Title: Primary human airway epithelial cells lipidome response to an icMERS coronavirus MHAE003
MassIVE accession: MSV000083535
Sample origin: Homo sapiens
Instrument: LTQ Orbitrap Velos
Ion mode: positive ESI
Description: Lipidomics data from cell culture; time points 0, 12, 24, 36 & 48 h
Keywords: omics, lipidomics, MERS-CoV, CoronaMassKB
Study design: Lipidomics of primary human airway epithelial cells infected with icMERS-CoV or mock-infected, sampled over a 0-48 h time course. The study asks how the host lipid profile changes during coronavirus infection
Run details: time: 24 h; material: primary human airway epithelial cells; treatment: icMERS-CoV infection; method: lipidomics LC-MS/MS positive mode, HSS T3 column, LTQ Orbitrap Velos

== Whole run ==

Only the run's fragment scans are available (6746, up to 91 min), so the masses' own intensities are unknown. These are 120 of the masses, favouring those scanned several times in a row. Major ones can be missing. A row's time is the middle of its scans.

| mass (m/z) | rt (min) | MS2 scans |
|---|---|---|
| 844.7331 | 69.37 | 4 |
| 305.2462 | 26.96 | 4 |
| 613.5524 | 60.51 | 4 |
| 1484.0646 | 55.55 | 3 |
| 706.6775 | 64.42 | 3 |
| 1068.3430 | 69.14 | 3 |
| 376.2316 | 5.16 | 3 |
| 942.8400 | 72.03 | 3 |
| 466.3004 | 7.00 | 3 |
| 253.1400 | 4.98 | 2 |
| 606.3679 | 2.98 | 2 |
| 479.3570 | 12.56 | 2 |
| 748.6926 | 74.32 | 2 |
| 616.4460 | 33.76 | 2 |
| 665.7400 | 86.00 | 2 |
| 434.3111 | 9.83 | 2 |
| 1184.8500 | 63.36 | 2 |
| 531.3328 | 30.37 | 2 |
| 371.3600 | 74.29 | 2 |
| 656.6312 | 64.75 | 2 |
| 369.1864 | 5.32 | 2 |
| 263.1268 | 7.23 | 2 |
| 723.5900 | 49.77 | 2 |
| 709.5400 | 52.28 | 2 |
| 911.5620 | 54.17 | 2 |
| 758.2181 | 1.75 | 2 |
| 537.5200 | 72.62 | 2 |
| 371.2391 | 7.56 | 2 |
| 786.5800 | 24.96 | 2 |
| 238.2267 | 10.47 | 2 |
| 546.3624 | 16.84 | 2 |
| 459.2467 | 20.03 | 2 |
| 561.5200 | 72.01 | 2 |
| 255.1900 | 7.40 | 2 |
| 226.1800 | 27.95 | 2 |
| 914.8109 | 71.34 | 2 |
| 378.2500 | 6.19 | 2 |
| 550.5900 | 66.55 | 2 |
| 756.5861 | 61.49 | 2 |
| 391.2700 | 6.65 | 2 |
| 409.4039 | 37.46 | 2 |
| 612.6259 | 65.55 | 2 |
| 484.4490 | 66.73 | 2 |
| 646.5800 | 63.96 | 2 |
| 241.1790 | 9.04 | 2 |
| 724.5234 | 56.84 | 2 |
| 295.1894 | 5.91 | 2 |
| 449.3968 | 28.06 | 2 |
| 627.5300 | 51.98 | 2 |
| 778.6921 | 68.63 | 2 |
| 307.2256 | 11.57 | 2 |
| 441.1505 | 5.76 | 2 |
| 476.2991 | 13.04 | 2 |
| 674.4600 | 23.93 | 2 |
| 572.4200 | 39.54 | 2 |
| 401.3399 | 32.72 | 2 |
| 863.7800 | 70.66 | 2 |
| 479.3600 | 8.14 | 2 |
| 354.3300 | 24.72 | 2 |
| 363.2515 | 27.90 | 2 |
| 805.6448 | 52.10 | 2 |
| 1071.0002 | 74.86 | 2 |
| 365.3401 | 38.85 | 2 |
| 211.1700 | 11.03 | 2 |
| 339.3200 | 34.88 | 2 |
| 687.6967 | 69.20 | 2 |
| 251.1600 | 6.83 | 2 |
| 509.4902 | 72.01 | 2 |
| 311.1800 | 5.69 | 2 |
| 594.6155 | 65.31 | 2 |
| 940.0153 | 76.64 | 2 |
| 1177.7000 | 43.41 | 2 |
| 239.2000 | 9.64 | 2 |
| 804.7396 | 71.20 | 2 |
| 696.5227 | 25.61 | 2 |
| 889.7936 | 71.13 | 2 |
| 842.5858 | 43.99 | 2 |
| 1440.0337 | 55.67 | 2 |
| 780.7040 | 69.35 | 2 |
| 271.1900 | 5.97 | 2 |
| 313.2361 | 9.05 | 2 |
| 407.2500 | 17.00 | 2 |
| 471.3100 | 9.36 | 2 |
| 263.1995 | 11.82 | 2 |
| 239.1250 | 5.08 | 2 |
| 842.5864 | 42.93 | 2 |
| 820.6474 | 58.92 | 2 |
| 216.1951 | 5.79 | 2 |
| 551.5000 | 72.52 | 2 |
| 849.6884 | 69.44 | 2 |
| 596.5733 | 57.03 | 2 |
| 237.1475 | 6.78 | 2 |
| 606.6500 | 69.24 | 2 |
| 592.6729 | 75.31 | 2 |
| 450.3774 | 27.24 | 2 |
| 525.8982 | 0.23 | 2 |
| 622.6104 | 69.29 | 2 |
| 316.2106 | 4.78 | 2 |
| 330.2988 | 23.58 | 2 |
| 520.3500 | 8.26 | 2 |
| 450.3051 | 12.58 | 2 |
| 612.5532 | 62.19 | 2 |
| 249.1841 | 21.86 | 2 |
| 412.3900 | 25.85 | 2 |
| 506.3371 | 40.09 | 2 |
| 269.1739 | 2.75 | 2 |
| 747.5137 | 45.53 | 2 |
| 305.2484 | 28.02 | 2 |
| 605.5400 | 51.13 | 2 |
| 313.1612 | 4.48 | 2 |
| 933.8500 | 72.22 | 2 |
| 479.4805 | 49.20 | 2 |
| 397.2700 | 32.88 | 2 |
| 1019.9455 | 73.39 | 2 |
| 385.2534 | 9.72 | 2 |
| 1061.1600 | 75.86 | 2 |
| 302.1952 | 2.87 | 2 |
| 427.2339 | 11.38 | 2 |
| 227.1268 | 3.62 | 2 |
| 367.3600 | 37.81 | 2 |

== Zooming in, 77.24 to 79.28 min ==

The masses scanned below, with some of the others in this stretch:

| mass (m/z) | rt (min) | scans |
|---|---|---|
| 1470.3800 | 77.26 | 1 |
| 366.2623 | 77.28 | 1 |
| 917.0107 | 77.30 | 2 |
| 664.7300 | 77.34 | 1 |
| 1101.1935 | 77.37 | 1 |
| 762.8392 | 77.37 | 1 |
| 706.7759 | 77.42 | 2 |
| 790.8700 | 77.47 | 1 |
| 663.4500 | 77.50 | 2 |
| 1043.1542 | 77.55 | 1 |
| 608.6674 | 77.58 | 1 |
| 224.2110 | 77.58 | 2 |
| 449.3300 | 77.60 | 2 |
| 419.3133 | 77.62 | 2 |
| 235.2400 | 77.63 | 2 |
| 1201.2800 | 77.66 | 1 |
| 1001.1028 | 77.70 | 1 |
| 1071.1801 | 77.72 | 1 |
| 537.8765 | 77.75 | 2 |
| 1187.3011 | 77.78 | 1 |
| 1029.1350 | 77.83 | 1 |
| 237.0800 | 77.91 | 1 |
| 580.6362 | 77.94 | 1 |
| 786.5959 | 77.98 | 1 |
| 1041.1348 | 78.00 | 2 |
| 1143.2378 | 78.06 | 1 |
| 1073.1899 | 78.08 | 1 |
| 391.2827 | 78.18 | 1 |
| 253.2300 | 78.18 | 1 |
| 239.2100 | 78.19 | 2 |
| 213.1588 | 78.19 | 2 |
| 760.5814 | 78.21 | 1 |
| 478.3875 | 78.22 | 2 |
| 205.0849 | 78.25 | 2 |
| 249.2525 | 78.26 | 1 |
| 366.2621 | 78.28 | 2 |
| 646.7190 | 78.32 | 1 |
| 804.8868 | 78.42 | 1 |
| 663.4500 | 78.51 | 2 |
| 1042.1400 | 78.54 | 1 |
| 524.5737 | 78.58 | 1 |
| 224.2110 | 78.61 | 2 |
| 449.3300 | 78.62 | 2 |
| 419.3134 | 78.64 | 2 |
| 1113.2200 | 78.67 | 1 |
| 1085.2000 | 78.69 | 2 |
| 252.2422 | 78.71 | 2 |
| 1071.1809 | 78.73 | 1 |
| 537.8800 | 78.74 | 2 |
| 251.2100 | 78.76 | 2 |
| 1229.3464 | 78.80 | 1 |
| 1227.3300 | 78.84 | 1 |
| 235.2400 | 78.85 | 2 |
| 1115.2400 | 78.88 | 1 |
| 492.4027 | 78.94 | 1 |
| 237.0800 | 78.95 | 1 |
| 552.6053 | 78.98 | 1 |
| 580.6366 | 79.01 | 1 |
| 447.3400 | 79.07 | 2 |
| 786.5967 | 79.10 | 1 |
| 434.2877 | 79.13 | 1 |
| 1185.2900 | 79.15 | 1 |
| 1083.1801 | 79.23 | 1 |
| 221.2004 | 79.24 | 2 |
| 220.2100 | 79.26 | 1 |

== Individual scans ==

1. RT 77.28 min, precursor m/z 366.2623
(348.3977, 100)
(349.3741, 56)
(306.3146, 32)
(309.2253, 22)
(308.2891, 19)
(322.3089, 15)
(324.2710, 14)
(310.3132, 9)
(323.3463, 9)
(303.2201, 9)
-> Ion formula probably C21H36NO4+. This scan alone may not settle the call. Some main peaks are unassigned, so the spectrum may be mixed.

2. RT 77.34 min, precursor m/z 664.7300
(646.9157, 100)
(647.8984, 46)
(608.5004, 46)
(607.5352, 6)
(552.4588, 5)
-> Likely inorganic or metal-containing ion.

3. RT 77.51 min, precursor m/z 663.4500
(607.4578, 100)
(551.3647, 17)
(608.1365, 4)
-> Composition C42H64O4P+; not identified further. This scan alone may not settle the call. Some main peaks are unassigned, so the spectrum may be mixed.

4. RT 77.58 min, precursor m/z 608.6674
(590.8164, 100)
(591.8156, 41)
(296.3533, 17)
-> Ion formula probably C41H86NO+.

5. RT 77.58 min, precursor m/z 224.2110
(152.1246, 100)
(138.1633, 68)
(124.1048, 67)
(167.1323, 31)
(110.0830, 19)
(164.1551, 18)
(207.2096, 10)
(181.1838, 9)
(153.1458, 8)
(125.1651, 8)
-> Composition C13H26N3+; not identified further. This scan alone may not settle the call. Some main peaks are unassigned, so the spectrum may be mixed.

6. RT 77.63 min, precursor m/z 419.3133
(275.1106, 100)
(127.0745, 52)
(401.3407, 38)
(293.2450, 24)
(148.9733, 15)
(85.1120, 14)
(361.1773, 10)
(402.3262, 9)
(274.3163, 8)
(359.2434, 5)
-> Ion formula probably C26H43O4+. This scan alone may not settle the call. Some main peaks are unassigned, so the spectrum may be mixed.

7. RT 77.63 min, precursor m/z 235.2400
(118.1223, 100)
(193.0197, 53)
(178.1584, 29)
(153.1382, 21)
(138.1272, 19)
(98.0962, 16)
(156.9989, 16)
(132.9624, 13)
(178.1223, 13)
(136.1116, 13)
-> The ion at 118.1223 would be the monomer if this is a proton-bound dimer. No confident formula. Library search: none.

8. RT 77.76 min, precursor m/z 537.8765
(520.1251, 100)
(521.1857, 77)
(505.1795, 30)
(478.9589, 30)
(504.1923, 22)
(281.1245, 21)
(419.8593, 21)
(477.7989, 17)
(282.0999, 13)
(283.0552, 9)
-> Likely inorganic or metal-containing ion. This scan alone may not settle the call.

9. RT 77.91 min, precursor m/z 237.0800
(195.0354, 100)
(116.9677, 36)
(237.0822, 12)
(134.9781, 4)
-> Likely inorganic or metal-containing ion.

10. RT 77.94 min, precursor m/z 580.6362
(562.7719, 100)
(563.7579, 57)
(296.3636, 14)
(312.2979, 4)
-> Likely inorganic or metal-containing ion.

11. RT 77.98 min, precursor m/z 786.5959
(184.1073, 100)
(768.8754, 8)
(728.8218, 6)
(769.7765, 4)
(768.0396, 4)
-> Ion formula probably C44H85NO8P+. This scan alone may not settle the call. Some main peaks are unassigned, so the spectrum may be mixed.

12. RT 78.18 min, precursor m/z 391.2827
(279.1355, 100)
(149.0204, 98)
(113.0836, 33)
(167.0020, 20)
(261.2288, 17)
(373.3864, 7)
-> Ion formula probably C24H39O4+. This scan alone may not settle the call. Some main peaks are unassigned, so the spectrum may be mixed.

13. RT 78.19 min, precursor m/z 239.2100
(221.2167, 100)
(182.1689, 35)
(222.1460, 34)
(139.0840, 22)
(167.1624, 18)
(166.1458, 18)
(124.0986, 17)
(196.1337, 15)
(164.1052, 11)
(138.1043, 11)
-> Composition C14H27N2O+; not identified further. This scan alone may not settle the call. Some main peaks are unassigned, so the spectrum may be mixed.

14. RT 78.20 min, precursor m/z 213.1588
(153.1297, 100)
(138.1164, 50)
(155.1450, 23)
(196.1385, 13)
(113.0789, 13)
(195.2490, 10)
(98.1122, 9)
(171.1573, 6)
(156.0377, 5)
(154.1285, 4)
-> Ion formula probably C11H21N2O2+. Some main peaks are unassigned, so the spectrum may be mixed.

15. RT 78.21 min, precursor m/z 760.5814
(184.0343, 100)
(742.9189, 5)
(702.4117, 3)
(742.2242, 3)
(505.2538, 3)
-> Ion formula probably C42H83NO8P+. This scan alone may not settle the call.

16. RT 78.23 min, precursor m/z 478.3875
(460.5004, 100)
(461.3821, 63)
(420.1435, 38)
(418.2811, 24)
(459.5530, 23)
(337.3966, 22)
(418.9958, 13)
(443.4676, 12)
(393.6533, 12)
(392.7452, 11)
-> Ion formula probably C29H52NO4+.

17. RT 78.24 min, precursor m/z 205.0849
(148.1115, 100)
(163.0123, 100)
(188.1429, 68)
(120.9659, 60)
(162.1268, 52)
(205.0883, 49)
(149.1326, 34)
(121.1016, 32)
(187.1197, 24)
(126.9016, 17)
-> Ion formula probably C12H13O3+. This scan alone may not settle the call.

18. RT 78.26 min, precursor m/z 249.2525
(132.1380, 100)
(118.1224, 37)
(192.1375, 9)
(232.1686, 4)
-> Fragments with one fitting formula: 132.1380 C7H18NO+, 118.1224 C6H16NO+. No confident formula. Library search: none.

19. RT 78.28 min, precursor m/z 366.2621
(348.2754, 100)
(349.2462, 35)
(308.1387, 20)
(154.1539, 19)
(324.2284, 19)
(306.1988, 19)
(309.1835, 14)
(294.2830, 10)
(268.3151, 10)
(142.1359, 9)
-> Ion formula probably C21H36NO4+. Some main peaks are unassigned, so the spectrum may be mixed.

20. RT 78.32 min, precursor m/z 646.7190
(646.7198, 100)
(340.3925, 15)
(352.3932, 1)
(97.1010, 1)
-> Ion formula probably C45H92N+.
Peak formulas, by exact mass: m/z 340.3925 C23H50N+; m/z 352.3932 C24H50N+; m/z 646.7198 C45H92N+ precursor
Structure candidates for C45H91N [M+H]+, most likely first: CCCCCCCCC=CCCCCCCCCCCCCN(C)CCCCCCCCCCCCCCCCCCCCCC (in silico) (0.11); something else (0.89)

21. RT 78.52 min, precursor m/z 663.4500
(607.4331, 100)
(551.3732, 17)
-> Composition C42H64O4P+; not identified further. This scan alone may not settle the call.

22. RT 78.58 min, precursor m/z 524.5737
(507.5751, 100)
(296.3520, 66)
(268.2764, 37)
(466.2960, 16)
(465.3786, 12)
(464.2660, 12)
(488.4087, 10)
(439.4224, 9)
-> Ion formula probably C35H74NO+.

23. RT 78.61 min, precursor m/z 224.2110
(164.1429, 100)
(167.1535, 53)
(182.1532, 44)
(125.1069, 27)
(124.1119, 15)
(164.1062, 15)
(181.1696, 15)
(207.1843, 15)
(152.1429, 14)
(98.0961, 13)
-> Ion C13H26N3+, likely [M+H]+ of C13H25N3; structure open.
Peak formulas, by exact mass: m/z 98.0961 C6H12N+ (loss of C7H14N2); m/z 124.1119 C8H14N+ (loss of C5H12N2); m/z 125.1069 C7H13N2+ (loss of C6H13N); m/z 152.1429 C10H18N+ (loss of C3H8N2); m/z 164.1429 C11H18N+ (loss of C2H8N2); m/z 167.1535 C10H19N2+ (loss of C3H7N); m/z 181.1696 C11H21N2+ (loss of C2H5N); m/z 207.1843 C13H23N2+ (loss of NH3)
Structure candidates for C13H25N3 [M+H]+, most likely first: CC(C)C1N2CC3(C)CN1CC(C)(C2)C3N (0.11); something else (0.89)

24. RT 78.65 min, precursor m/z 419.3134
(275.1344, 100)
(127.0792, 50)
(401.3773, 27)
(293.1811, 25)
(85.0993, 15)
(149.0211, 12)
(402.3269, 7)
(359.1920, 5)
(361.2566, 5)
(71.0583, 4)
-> Ion formula probably C26H43O4+. This scan alone may not settle the call. Some main peaks are unassigned, so the spectrum may be mixed.

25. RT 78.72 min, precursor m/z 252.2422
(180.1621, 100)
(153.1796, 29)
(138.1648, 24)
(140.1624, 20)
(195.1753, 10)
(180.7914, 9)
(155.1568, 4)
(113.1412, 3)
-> Ion C15H30N3+, likely [M+H]+ of C15H29N3; structure open. This scan alone may not settle the call.

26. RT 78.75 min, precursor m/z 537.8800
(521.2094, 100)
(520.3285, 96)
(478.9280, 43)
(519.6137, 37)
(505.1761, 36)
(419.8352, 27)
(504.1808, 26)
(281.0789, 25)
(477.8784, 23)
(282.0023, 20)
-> Likely inorganic or metal-containing ion. This scan alone may not settle the call.

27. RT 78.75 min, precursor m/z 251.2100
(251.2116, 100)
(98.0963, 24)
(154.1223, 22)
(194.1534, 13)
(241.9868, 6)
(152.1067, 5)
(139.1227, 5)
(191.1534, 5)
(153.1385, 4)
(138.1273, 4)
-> Best formula C15H26N2O as [M+H]+; not identified further.
Peak formulas, by exact mass: m/z 98.0963 C6H12N+ (loss of C9H15NO); m/z 138.1273 C9H16N+ (loss of C6H11NO); m/z 139.1227 C8H15N2+ (loss of C7H12O); m/z 152.1067 C9H14NO+ (loss of C6H13N); m/z 153.1385 C9H17N2+ (loss of C6H10O); m/z 154.1223 C9H16NO+ (loss of C6H11N); m/z 191.1534 C12H19N2+ (loss of C3H8O); m/z 194.1534 C12H20NO+ (loss of C3H7N); m/z 251.2116 C15H27N2O+ precursor

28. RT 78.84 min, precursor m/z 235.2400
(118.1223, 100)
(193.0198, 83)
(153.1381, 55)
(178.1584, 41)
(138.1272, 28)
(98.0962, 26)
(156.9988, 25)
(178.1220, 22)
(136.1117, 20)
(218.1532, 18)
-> The ion at 118.1223 would be the monomer if this is a proton-bound dimer. No confident formula. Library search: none.

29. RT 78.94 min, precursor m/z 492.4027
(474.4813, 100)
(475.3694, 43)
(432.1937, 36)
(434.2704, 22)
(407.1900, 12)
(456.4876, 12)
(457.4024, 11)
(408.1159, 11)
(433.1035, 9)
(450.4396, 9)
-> Ion formula probably C30H54NO4+. Some main peaks are unassigned, so the spectrum may be mixed.

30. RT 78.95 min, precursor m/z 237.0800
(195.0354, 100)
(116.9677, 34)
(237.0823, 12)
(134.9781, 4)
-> Likely inorganic or metal-containing ion.

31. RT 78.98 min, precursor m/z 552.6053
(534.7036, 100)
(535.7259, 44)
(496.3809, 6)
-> Ion formula probably C37H78NO+.

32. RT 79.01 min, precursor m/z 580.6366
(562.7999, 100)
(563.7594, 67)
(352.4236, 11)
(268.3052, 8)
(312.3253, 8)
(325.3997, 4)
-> Ion formula probably C39H82NO+.

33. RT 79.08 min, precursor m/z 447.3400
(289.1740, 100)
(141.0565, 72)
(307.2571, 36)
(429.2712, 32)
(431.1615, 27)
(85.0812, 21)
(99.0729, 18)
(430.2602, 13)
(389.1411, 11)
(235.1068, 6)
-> Formula candidates: C23H47N2O6+ 0.19. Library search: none.

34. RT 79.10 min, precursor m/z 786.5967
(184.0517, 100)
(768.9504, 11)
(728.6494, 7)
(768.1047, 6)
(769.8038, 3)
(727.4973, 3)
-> Ion formula probably C44H85NO8P+. This scan alone may not settle the call.

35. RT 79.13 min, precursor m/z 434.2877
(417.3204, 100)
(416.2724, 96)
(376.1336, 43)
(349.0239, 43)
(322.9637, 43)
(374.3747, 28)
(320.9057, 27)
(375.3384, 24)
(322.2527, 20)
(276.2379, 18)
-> Ion formula probably C25H40NO5+. Some main peaks are unassigned, so the spectrum may be mixed.

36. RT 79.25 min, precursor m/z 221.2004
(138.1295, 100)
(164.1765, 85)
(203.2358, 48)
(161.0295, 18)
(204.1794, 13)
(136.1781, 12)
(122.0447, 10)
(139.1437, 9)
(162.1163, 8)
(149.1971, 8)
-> Composition C14H25N2+; not identified further. Another ion of the same compound would help confirm this. Some main peaks are unassigned, so the spectrum may be mixed.

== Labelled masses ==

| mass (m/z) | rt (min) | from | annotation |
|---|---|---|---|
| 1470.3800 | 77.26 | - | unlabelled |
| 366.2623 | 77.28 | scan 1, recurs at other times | tentatively C21H36NO4+ (the spectrum may be mixed) (perhaps background, or a peak's tail) |
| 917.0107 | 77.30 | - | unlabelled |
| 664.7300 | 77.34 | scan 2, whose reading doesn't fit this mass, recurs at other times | unlabelled (perhaps background, or a peak's tail) |
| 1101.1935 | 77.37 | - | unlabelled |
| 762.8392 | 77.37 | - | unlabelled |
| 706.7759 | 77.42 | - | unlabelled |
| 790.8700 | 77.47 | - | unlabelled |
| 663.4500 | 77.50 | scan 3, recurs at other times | probably C42H64O4P+ (the spectrum may be mixed) (perhaps background, or a peak's tail) |
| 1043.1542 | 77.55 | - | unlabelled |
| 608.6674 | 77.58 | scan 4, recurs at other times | tentatively C41H86NO+ (perhaps background, or a peak's tail) |
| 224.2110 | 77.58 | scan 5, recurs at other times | probably C13H26N3+ (the spectrum may be mixed) (perhaps background, or a peak's tail) |
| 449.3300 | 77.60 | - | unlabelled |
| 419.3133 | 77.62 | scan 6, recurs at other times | tentatively C26H43O4+ (the spectrum may be mixed) (perhaps background, or a peak's tail) |
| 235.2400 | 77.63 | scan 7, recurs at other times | unlabelled (perhaps background, or a peak's tail) |
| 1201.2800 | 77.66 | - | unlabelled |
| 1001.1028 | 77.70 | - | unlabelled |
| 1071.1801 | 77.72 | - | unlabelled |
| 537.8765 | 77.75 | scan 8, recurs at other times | probably an inorganic or metal-containing ion (perhaps background, or a peak's tail) |
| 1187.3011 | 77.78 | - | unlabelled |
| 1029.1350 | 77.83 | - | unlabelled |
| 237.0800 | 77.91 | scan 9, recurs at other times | probably an inorganic or metal-containing ion (perhaps background, or a peak's tail) |
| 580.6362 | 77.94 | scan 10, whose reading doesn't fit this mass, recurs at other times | unlabelled (perhaps background, or a peak's tail) |
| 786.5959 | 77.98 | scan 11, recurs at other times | tentatively C44H85NO8P+ (the spectrum may be mixed) (perhaps background, or a peak's tail) |
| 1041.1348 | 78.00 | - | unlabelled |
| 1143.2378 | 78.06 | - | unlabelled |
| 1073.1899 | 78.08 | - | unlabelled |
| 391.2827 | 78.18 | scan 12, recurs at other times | tentatively C24H39O4+ (the spectrum may be mixed) (perhaps background, or a peak's tail) |
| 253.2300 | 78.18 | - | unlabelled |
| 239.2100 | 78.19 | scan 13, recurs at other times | probably C14H27N2O+ (the spectrum may be mixed) (perhaps background, or a peak's tail) |
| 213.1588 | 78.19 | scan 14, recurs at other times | tentatively C11H21N2O2+ (the spectrum may be mixed) (perhaps background, or a peak's tail) |
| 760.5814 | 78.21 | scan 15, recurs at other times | tentatively C42H83NO8P+ (perhaps background, or a peak's tail) |
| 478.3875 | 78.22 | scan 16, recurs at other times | tentatively C29H52NO4+ (perhaps background, or a peak's tail) |
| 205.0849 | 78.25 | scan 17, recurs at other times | tentatively C12H13O3+ (perhaps background, or a peak's tail) |
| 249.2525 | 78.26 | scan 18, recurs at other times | unlabelled (perhaps background, or a peak's tail) |
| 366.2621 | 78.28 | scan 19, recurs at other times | tentatively C21H36NO4+ (the spectrum may be mixed) (perhaps background, or a peak's tail) |
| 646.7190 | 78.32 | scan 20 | tentatively C45H92N+ |
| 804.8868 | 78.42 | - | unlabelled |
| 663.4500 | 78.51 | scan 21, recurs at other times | probably C42H64O4P+ (perhaps background, or a peak's tail) |
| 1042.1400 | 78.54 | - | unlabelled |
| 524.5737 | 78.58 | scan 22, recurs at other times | tentatively C35H74NO+ (perhaps background, or a peak's tail) |
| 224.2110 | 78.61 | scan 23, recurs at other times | probably C13H25N3 [M+H]+ (perhaps background, or a peak's tail) |
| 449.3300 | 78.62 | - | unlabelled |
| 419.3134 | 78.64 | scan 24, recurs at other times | tentatively C26H43O4+ (the spectrum may be mixed) (perhaps background, or a peak's tail) |
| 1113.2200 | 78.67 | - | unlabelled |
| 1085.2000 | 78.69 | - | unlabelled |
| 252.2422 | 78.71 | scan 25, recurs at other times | probably C15H29N3 [M+H]+ (perhaps background, or a peak's tail) |
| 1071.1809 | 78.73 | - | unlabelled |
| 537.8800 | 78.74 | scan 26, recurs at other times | probably an inorganic or metal-containing ion (perhaps background, or a peak's tail) |
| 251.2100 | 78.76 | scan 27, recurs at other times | probably C15H26N2O [M+H]+ (perhaps background, or a peak's tail) |
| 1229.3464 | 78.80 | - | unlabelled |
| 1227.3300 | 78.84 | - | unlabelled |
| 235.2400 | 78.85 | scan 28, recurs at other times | unlabelled (perhaps background, or a peak's tail) |
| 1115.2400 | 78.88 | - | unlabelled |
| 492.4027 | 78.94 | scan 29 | tentatively C30H54NO4+ (the spectrum may be mixed) |
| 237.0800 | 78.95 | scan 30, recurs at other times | probably an inorganic or metal-containing ion (perhaps background, or a peak's tail) |
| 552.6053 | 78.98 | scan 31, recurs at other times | tentatively C37H78NO+ (perhaps background, or a peak's tail) |
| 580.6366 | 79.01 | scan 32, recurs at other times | tentatively C39H82NO+ (perhaps background, or a peak's tail) |
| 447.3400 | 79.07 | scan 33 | unlabelled |
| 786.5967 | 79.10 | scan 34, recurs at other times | tentatively C44H85NO8P+ (perhaps background, or a peak's tail) |
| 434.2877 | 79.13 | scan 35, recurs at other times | tentatively C25H40NO5+ (the spectrum may be mixed) (perhaps background, or a peak's tail) |
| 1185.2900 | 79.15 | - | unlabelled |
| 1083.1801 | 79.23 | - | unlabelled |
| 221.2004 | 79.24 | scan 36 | probably C14H25N2+ (the spectrum may be mixed) |
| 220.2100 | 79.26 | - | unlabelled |